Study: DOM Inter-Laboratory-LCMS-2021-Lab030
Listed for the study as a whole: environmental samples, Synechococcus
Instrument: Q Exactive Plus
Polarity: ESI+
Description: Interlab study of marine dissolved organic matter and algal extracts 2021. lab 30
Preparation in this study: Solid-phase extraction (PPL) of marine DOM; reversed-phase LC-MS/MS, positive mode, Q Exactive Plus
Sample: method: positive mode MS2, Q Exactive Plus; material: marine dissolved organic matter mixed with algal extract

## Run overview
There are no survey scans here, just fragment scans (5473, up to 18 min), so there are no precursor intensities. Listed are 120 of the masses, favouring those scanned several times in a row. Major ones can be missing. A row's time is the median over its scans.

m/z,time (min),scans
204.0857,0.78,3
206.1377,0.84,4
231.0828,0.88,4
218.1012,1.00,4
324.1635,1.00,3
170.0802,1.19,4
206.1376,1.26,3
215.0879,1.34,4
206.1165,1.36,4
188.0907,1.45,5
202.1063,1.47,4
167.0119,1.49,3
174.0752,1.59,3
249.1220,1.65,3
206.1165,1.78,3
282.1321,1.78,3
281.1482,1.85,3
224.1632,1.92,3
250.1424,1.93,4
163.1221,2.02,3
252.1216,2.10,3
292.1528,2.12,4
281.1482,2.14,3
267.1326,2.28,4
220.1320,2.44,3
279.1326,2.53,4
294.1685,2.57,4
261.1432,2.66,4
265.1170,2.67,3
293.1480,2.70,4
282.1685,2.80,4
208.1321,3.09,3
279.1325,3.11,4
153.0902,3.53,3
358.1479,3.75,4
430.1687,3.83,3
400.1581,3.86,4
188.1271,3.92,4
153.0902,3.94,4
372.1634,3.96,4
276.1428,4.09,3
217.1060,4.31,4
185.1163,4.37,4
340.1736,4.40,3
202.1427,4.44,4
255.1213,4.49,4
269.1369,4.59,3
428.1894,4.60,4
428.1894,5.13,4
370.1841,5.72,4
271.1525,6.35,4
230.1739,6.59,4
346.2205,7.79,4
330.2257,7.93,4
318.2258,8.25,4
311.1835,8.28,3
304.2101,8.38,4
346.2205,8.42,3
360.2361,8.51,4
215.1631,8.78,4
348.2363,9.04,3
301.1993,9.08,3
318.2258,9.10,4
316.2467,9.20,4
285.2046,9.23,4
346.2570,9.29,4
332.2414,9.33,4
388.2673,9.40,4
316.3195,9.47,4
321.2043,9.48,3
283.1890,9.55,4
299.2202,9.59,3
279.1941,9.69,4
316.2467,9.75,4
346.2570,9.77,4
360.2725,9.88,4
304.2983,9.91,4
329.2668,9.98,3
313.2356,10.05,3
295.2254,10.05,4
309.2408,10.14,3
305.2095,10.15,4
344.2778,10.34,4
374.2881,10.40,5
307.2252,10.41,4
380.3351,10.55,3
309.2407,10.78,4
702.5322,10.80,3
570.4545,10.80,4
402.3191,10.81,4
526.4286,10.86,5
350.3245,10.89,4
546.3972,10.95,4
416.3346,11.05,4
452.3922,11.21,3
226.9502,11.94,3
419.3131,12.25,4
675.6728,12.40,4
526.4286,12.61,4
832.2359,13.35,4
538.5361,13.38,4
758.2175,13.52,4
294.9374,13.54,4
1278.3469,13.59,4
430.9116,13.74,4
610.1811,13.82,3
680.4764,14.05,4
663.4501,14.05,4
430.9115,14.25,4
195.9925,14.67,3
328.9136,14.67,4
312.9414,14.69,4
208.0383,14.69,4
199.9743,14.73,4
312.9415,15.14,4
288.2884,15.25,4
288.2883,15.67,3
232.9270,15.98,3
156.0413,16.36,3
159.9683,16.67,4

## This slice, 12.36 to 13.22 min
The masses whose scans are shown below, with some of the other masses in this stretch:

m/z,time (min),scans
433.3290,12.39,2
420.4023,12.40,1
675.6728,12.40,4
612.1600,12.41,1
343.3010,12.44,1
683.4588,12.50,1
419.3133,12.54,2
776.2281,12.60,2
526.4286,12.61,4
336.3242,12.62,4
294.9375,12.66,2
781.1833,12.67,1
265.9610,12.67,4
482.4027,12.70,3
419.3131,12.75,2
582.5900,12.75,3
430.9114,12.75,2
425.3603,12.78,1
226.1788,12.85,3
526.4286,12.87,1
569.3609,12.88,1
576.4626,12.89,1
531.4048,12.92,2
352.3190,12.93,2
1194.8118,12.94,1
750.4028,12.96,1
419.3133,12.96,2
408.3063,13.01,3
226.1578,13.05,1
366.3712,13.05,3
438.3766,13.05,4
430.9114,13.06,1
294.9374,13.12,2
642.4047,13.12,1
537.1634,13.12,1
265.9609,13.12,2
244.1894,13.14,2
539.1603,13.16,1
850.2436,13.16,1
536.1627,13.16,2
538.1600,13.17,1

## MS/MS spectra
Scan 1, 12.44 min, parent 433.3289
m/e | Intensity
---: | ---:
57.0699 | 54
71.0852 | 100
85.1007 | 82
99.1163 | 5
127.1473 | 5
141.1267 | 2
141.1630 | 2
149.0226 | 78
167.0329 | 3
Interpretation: Fragments: 85.1007 C6H13+, 71.0852 C5H11+. Likely formula C27H44O4 ([M+H]+, ion C27H45O4+). Confidence 0.92.
Structure candidates for C27H44O4 [M+H]+, most likely first:
CC(C)CCCCCCCOC(=O)c1ccccc1C(=O)OCCCCCCC(C)C: 0.14
2-O-decyl 1-O-nonyl benzene-1,2-dicarboxylate, CCCCCCCCCCOC(=O)c1ccccc1C(=O)OCCCCCCCCC: 0.09
other: 0.77

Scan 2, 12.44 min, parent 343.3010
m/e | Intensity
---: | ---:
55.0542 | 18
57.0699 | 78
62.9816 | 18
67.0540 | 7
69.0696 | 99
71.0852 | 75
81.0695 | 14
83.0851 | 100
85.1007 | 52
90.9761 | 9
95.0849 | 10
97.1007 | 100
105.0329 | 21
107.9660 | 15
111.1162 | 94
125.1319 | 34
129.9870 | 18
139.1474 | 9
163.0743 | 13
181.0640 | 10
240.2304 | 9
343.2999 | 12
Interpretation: Candidate ion formulas, none certain: C21H43OS+, score 0.12. By mass alone: 111.1162 C8H15+, 97.1007 C7H13+, 83.0851 C6H11+, 69.0696 C5H9+, 57.0699 C4H9+.

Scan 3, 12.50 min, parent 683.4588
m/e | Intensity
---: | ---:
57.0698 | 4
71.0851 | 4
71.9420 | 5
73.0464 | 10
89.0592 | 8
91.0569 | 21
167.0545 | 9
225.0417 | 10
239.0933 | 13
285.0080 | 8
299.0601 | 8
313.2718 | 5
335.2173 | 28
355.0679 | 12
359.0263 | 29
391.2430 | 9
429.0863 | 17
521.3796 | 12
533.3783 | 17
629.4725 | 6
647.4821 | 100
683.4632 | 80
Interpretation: Precursor loses HCl to 647.4821. By mass alone: 89.0592 C4H9O2+.

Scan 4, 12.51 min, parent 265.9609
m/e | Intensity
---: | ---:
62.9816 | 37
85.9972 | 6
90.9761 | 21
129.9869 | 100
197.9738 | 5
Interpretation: Likely inorganic or metal-containing ion. Confidence 0.80.

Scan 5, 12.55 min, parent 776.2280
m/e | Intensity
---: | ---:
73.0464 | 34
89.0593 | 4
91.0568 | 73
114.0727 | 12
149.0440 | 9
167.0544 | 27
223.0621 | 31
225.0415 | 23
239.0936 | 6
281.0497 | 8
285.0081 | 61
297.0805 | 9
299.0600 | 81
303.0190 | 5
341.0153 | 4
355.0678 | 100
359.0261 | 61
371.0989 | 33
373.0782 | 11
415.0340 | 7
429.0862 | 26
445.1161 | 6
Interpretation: Likely siloxane background ion. Confidence 0.95.

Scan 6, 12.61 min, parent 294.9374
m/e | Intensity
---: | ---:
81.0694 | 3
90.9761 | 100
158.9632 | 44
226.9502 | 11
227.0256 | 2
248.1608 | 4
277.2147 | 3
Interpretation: Likely salt cluster ion. Confidence 0.80.

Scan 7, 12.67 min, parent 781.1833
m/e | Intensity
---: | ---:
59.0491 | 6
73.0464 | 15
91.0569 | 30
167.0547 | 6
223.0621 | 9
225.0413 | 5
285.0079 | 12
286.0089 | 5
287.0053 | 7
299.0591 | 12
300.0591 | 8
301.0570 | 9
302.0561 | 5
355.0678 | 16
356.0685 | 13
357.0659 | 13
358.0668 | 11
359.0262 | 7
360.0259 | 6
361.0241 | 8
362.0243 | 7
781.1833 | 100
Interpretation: By mass alone: 59.0491 C3H7O+.

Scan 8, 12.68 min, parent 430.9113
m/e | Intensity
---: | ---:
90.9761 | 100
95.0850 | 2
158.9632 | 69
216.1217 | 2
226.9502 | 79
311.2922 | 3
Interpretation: Likely salt cluster ion. Confidence 0.84.

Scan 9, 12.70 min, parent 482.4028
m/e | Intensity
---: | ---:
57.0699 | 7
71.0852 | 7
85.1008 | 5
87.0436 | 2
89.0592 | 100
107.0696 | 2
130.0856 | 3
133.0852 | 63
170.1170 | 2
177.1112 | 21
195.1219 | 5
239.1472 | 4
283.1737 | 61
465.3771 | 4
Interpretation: Likely formula C25H52O7 ([M+NH4]+, ion C25H56NO7+). Confidence 0.88.
Structure candidates for C25H52O7 [M+NH4]+, most likely first:
CCCCCCCCCCCCCOCCOCCOCCOCCOCCOCCO: 0.27
CCCCCCCCCCCC(C)OCCOCCOCCOCCOCCOCCO (in silico): 0.08
other: 0.65

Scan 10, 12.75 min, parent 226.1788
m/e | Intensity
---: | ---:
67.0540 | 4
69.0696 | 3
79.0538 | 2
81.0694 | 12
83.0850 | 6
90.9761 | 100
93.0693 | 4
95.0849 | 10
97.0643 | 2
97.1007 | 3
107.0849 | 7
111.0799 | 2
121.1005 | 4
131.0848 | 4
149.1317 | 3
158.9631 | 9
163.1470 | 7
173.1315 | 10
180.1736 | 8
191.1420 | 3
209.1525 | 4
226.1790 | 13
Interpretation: Fragments: 173.1315 C13H17+, 95.0849 C7H11+, 81.0694 C6H9+. Tentative composition C13H24NO2+. Some main peaks are unassigned, so the spectrum may be mixed.

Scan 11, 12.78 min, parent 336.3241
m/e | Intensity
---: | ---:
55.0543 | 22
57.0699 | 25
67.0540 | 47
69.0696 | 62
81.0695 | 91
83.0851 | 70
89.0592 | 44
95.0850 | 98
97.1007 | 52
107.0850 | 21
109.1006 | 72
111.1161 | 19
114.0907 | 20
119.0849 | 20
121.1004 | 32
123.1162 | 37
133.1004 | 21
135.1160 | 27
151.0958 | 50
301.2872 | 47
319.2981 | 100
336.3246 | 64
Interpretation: Fragments: 319.2981 C22H39O+, 109.1006 C8H13+, 95.0850 C7H11+, 81.0695 C6H9+. A weak lead: FA 22:2 amide, C22H41NO, [M+H]+. Confidence 0.61.

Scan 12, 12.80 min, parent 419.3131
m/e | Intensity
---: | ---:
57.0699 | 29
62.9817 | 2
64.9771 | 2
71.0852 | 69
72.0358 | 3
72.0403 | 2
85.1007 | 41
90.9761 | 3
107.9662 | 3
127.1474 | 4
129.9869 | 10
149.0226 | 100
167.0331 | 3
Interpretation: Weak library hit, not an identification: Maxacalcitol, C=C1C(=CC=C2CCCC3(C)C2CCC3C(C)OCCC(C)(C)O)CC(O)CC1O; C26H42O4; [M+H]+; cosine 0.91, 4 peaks. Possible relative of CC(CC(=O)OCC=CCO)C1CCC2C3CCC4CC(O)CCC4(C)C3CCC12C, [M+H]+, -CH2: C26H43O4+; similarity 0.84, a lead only. Candidate ion formulas, none certain: C26H43O4+, score 0.80. If C26H43O4+: fragment formulas: 149.0226 C8H5O3+, 85.1007 C6H13+, 71.0852 C5H11+, 57.0699 C4H9+.

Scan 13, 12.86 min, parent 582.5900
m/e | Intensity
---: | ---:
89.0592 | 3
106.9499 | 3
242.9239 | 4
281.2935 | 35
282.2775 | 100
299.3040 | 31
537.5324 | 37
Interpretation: Fragments: 537.5324 C34H69N2O2+, 299.3040 C18H39N2O+, 282.2775 C18H36NO+, 281.2935 C18H37N2+. Tentatively N-[2-(hexadecanoylamino)ethyl]octadecanamide, CCCCCCCCCCCCCCCCCC(=O)NCCNC(=O)CCCCCCCCCCCCCCC or a related isomer (C36H72N2O2, [M+NH4]+). Confidence 0.64.

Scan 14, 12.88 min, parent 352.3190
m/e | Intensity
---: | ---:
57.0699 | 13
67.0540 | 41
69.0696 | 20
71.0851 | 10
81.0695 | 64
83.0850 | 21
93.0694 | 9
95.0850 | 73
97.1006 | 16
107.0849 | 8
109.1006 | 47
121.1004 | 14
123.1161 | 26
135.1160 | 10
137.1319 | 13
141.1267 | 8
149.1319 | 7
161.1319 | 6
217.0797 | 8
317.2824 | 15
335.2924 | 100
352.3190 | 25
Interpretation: Peaks explained: 335.2924 C22H39O2+, 109.1006 C8H13+, 95.0850 C7H11+, 81.0695 C6H9+. A weak lead: FA 22:3, C22H38O2, [M+NH4]+. Confidence 0.51.

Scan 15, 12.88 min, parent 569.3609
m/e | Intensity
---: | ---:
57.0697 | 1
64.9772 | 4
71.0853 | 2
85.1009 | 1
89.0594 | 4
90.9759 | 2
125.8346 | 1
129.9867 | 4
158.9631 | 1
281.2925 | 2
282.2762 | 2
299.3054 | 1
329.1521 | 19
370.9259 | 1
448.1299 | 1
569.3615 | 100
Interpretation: Likely CCCCCCCCCCCCOC(=O)CCSCCC(=O)OCCCCCCC(O)CCCCC or a close isomer (C30H58O5S, [M+K]+). Another ion of the same compound would help confirm this. Confidence 0.75.

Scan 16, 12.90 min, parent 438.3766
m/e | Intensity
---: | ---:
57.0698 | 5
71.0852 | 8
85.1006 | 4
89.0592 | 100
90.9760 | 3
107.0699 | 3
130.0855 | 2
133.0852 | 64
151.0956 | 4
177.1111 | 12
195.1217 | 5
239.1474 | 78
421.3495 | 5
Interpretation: Assigned ions: 239.1474 C10H23O6+, 195.1217 C8H19O5+, 71.0852 C5H11+, 57.0698 C4H9+. Likely formula C23H48O6 ([M+NH4]+, ion C23H52NO6+). Confidence 0.89.
Structure candidates for C23H48O6 [M+NH4]+, most likely first:
2-[2-[2-[2-(2-tridecoxyethoxy)ethoxy]ethoxy]ethoxy]ethanol, CCCCCCCCCCCCCOCCOCCOCCOCCOCCO: 0.20
CCCCCCCCCCCC(C)OCCOCCOCCOCCOCCO (in silico): 0.11
other: 0.69

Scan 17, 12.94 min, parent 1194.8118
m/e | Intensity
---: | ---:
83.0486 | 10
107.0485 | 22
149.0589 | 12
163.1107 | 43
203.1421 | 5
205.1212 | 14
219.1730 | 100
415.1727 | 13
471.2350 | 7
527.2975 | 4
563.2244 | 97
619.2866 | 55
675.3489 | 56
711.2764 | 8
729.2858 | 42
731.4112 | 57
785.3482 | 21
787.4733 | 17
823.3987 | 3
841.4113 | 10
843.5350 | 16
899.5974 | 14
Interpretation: Assigned ions: 731.4112 C44H59O9+, 219.1730 C15H23O+. [M+NH4]+ of C73H108O12, probably Antioxidant 1010, CC(C)(C)c1cc(CCC(=O)OCC(COC(=O)CCc2cc(C(C)(C)C)c(O)c(C(C)(C)C)c2)(COC(=O)CCc2cc(C(C)(C)C)c(O)c(C(C)(C)C)c2)COC(=O)CCc2cc(C(C)(C)C)c(O)c(C(C)(C)C)c2)cc(C(C)(C)C)c1O. Confidence 0.85.
Structure candidates for C73H108O12 [M+NH4]+, most likely first:
Antioxidant 1010, CC(C)(C)c1cc(CCC(=O)OCC(COC(=O)CCc2cc(C(C)(C)C)c(O)c(C(C)(C)C)c2)(COC(=O)CCc2cc(C(C)(C)C)c(O)c(C(C)(C)C)c2)COC(=O)CCc2cc(C(C)(C)C)c(O)c(C(C)(C)C)c2)cc(C(C)(C)C)c1O: 0.85
other: 0.15

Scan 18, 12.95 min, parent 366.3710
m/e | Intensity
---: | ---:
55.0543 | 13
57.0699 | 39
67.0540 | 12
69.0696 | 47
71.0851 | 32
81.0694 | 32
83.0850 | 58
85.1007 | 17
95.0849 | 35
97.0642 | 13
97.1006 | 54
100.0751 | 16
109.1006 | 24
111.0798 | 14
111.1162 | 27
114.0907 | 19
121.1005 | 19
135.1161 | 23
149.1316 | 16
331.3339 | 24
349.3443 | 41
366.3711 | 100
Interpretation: Fragment formulas: 97.1006 C7H13+, 83.0850 C6H11+, 69.0696 C5H9+. Likely formula C24H47NO ([M+H]+, ion C24H48NO+). Confidence 0.95. Likely class: Fatty Acyls.

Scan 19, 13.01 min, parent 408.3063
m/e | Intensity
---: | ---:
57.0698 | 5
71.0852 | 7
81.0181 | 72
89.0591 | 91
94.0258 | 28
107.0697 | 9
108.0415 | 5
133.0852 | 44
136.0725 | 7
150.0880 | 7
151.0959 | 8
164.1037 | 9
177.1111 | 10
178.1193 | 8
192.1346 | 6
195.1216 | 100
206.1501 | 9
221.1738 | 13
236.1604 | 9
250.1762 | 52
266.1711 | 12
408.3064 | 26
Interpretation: Fragment formulas: 250.1762 C13H25NNaO2+, 94.0258 C3H5NNaO+. Tentative composition C22H43NNaO4+. Confidence 0.67.

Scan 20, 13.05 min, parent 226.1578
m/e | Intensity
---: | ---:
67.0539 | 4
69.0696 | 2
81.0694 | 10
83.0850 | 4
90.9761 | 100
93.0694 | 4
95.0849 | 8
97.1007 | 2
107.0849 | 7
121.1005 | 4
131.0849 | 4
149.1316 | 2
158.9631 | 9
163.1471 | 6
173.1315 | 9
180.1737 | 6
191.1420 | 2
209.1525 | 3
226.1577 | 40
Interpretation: By mass alone: 173.1315 C13H17+, 107.0849 C8H11+, 95.0849 C7H11+, 81.0694 C6H9+.

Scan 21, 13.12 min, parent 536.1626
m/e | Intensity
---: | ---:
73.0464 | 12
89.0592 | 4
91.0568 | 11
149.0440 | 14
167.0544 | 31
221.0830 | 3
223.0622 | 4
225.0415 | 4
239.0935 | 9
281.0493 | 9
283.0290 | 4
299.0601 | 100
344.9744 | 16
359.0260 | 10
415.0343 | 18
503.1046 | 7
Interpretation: Likely siloxane background ion. Confidence 0.95.

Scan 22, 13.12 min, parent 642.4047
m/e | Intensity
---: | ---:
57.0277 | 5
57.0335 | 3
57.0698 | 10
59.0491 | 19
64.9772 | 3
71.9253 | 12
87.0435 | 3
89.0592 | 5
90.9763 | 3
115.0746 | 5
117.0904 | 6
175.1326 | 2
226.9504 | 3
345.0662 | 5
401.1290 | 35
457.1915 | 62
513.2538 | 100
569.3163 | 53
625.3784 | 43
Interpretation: Precursor loses NH3 to 625.3784. By mass alone: 117.0904 C6H13O2+, 89.0592 C4H9O2+, 59.0491 C3H7O+, 57.0698 C4H9+.

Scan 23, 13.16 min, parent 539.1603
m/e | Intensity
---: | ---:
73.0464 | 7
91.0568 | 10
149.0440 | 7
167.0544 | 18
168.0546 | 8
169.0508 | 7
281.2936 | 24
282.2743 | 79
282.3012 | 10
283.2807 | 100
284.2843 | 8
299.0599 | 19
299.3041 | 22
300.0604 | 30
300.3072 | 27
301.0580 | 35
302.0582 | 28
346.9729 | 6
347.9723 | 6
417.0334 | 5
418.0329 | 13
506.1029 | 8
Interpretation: By mass alone: 168.0546 C10H6N3+, 149.0440 C5H9O5+.

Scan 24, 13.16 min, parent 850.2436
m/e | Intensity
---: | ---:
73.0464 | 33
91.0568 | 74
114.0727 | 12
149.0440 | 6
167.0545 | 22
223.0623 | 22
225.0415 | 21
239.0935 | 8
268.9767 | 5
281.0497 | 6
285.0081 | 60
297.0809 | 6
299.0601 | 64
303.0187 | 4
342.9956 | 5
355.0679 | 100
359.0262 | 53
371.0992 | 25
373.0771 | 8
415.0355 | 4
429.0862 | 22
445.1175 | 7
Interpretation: Likely siloxane background ion. Confidence 0.95.

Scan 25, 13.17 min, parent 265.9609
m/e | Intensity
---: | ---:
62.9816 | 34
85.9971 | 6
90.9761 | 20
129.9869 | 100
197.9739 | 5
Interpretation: Likely inorganic or metal-containing ion. Confidence 0.80.

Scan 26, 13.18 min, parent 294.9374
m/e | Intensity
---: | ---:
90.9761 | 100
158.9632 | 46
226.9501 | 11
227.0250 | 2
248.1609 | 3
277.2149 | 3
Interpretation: Likely salt cluster ion. Confidence 0.80.

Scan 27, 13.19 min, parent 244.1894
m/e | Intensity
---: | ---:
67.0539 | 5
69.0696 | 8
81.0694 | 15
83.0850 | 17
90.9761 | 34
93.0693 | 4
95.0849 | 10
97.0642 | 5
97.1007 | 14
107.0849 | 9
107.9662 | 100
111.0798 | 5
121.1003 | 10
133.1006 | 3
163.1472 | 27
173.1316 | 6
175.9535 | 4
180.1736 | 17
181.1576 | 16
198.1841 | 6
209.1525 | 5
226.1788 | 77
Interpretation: Assigned product ions: 226.1788 C13H24NO2+, 180.1736 C12H22N+, 163.1472 C12H19+, 83.0850 C6H11+. Likely formula C13H25NO3 ([M+H]+, ion C13H26NO3+). Confidence 0.96.
Structure candidates for C13H25NO3 [M+H]+, most likely first:
13-amino-13-oxotridecanoic acid, NC(=O)CCCCCCCCCCCC(=O)O (in silico): 0.12
other: 0.88

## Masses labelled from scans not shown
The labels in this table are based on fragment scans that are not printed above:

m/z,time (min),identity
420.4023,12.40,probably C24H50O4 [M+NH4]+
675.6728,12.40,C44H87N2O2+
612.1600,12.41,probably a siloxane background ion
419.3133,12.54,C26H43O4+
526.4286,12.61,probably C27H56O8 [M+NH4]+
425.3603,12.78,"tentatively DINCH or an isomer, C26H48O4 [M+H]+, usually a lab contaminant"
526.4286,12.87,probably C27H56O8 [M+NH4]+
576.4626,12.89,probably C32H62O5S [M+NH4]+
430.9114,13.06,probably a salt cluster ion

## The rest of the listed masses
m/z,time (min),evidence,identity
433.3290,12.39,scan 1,probably C27H44O4 [M+H]+
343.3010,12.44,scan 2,no label
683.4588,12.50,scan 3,no label
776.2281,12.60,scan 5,probably a siloxane background ion
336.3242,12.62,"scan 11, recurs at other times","tentatively FA 22:2 amide, C22H41NO [M+H]+, usually a lab contaminant (perhaps background, or a peak's tail)"
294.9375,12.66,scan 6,probably a salt cluster ion
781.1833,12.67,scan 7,no label
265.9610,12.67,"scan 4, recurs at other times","probably an inorganic or metal-containing ion (perhaps background, or a peak's tail)"
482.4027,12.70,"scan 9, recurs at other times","probably C25H52O7 [M+NH4]+ (perhaps background, or a peak's tail)"
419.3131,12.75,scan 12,no label
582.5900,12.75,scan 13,"tentatively N-[2-(hexadecanoylamino)ethyl]octadecanamide or an isomer, C36H72N2O2 [M+NH4]+, usually a lab contaminant"
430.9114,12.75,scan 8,probably a salt cluster ion
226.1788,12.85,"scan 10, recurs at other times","tentatively C13H24NO2+ (the spectrum may be mixed) (perhaps background, or a peak's tail)"
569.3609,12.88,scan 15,"likely CCCCCCCCCCCCOC(=O)CCSCCC(=O)OCCCCCCC(O)CCCCC or an isomer, C30H58O5S [M+K]+, usually a lab contaminant"
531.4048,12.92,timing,"probably [M+H]+ of the molecule that gives 569.3609 (likely CCCCCCCCCCCCOC(=O)CCSCCC(=O)OCCCCCCC(O)CCCCC or an isomer), usually a lab contaminant"
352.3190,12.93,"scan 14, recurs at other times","tentatively FA 22:3, C22H38O2 [M+NH4]+ (perhaps background, or a peak's tail)"
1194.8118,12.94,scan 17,"likely Antioxidant 1010, C73H108O12 [M+NH4]+, usually a lab contaminant"
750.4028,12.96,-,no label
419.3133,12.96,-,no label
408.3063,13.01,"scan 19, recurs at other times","tentatively C22H43NNaO4+ (perhaps background, or a peak's tail)"
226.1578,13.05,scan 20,no label
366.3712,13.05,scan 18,probably C24H47NO [M+H]+
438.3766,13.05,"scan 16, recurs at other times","probably C23H48O6 [M+NH4]+ (perhaps background, or a peak's tail)"
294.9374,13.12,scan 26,probably a salt cluster ion
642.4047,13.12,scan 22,no label
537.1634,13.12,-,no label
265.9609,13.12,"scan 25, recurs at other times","probably an inorganic or metal-containing ion (perhaps background, or a peak's tail)"
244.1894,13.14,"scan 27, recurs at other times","probably C13H25NO3 [M+H]+ (perhaps background, or a peak's tail)"
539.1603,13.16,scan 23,no label
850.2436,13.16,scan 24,probably a siloxane background ion
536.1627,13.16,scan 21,probably a siloxane background ion
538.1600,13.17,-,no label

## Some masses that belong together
- At 12.88 min, 2 masses probably come from one molecule, likely CCCCCCCCCCCCOC(=O)CCSCCC(=O)OCCCCCCC(O)CCCCC or an isomer (C30H58O5S), usually a lab contaminant: 569.3609 [M+K]+ and 531.4048 [M+H]+.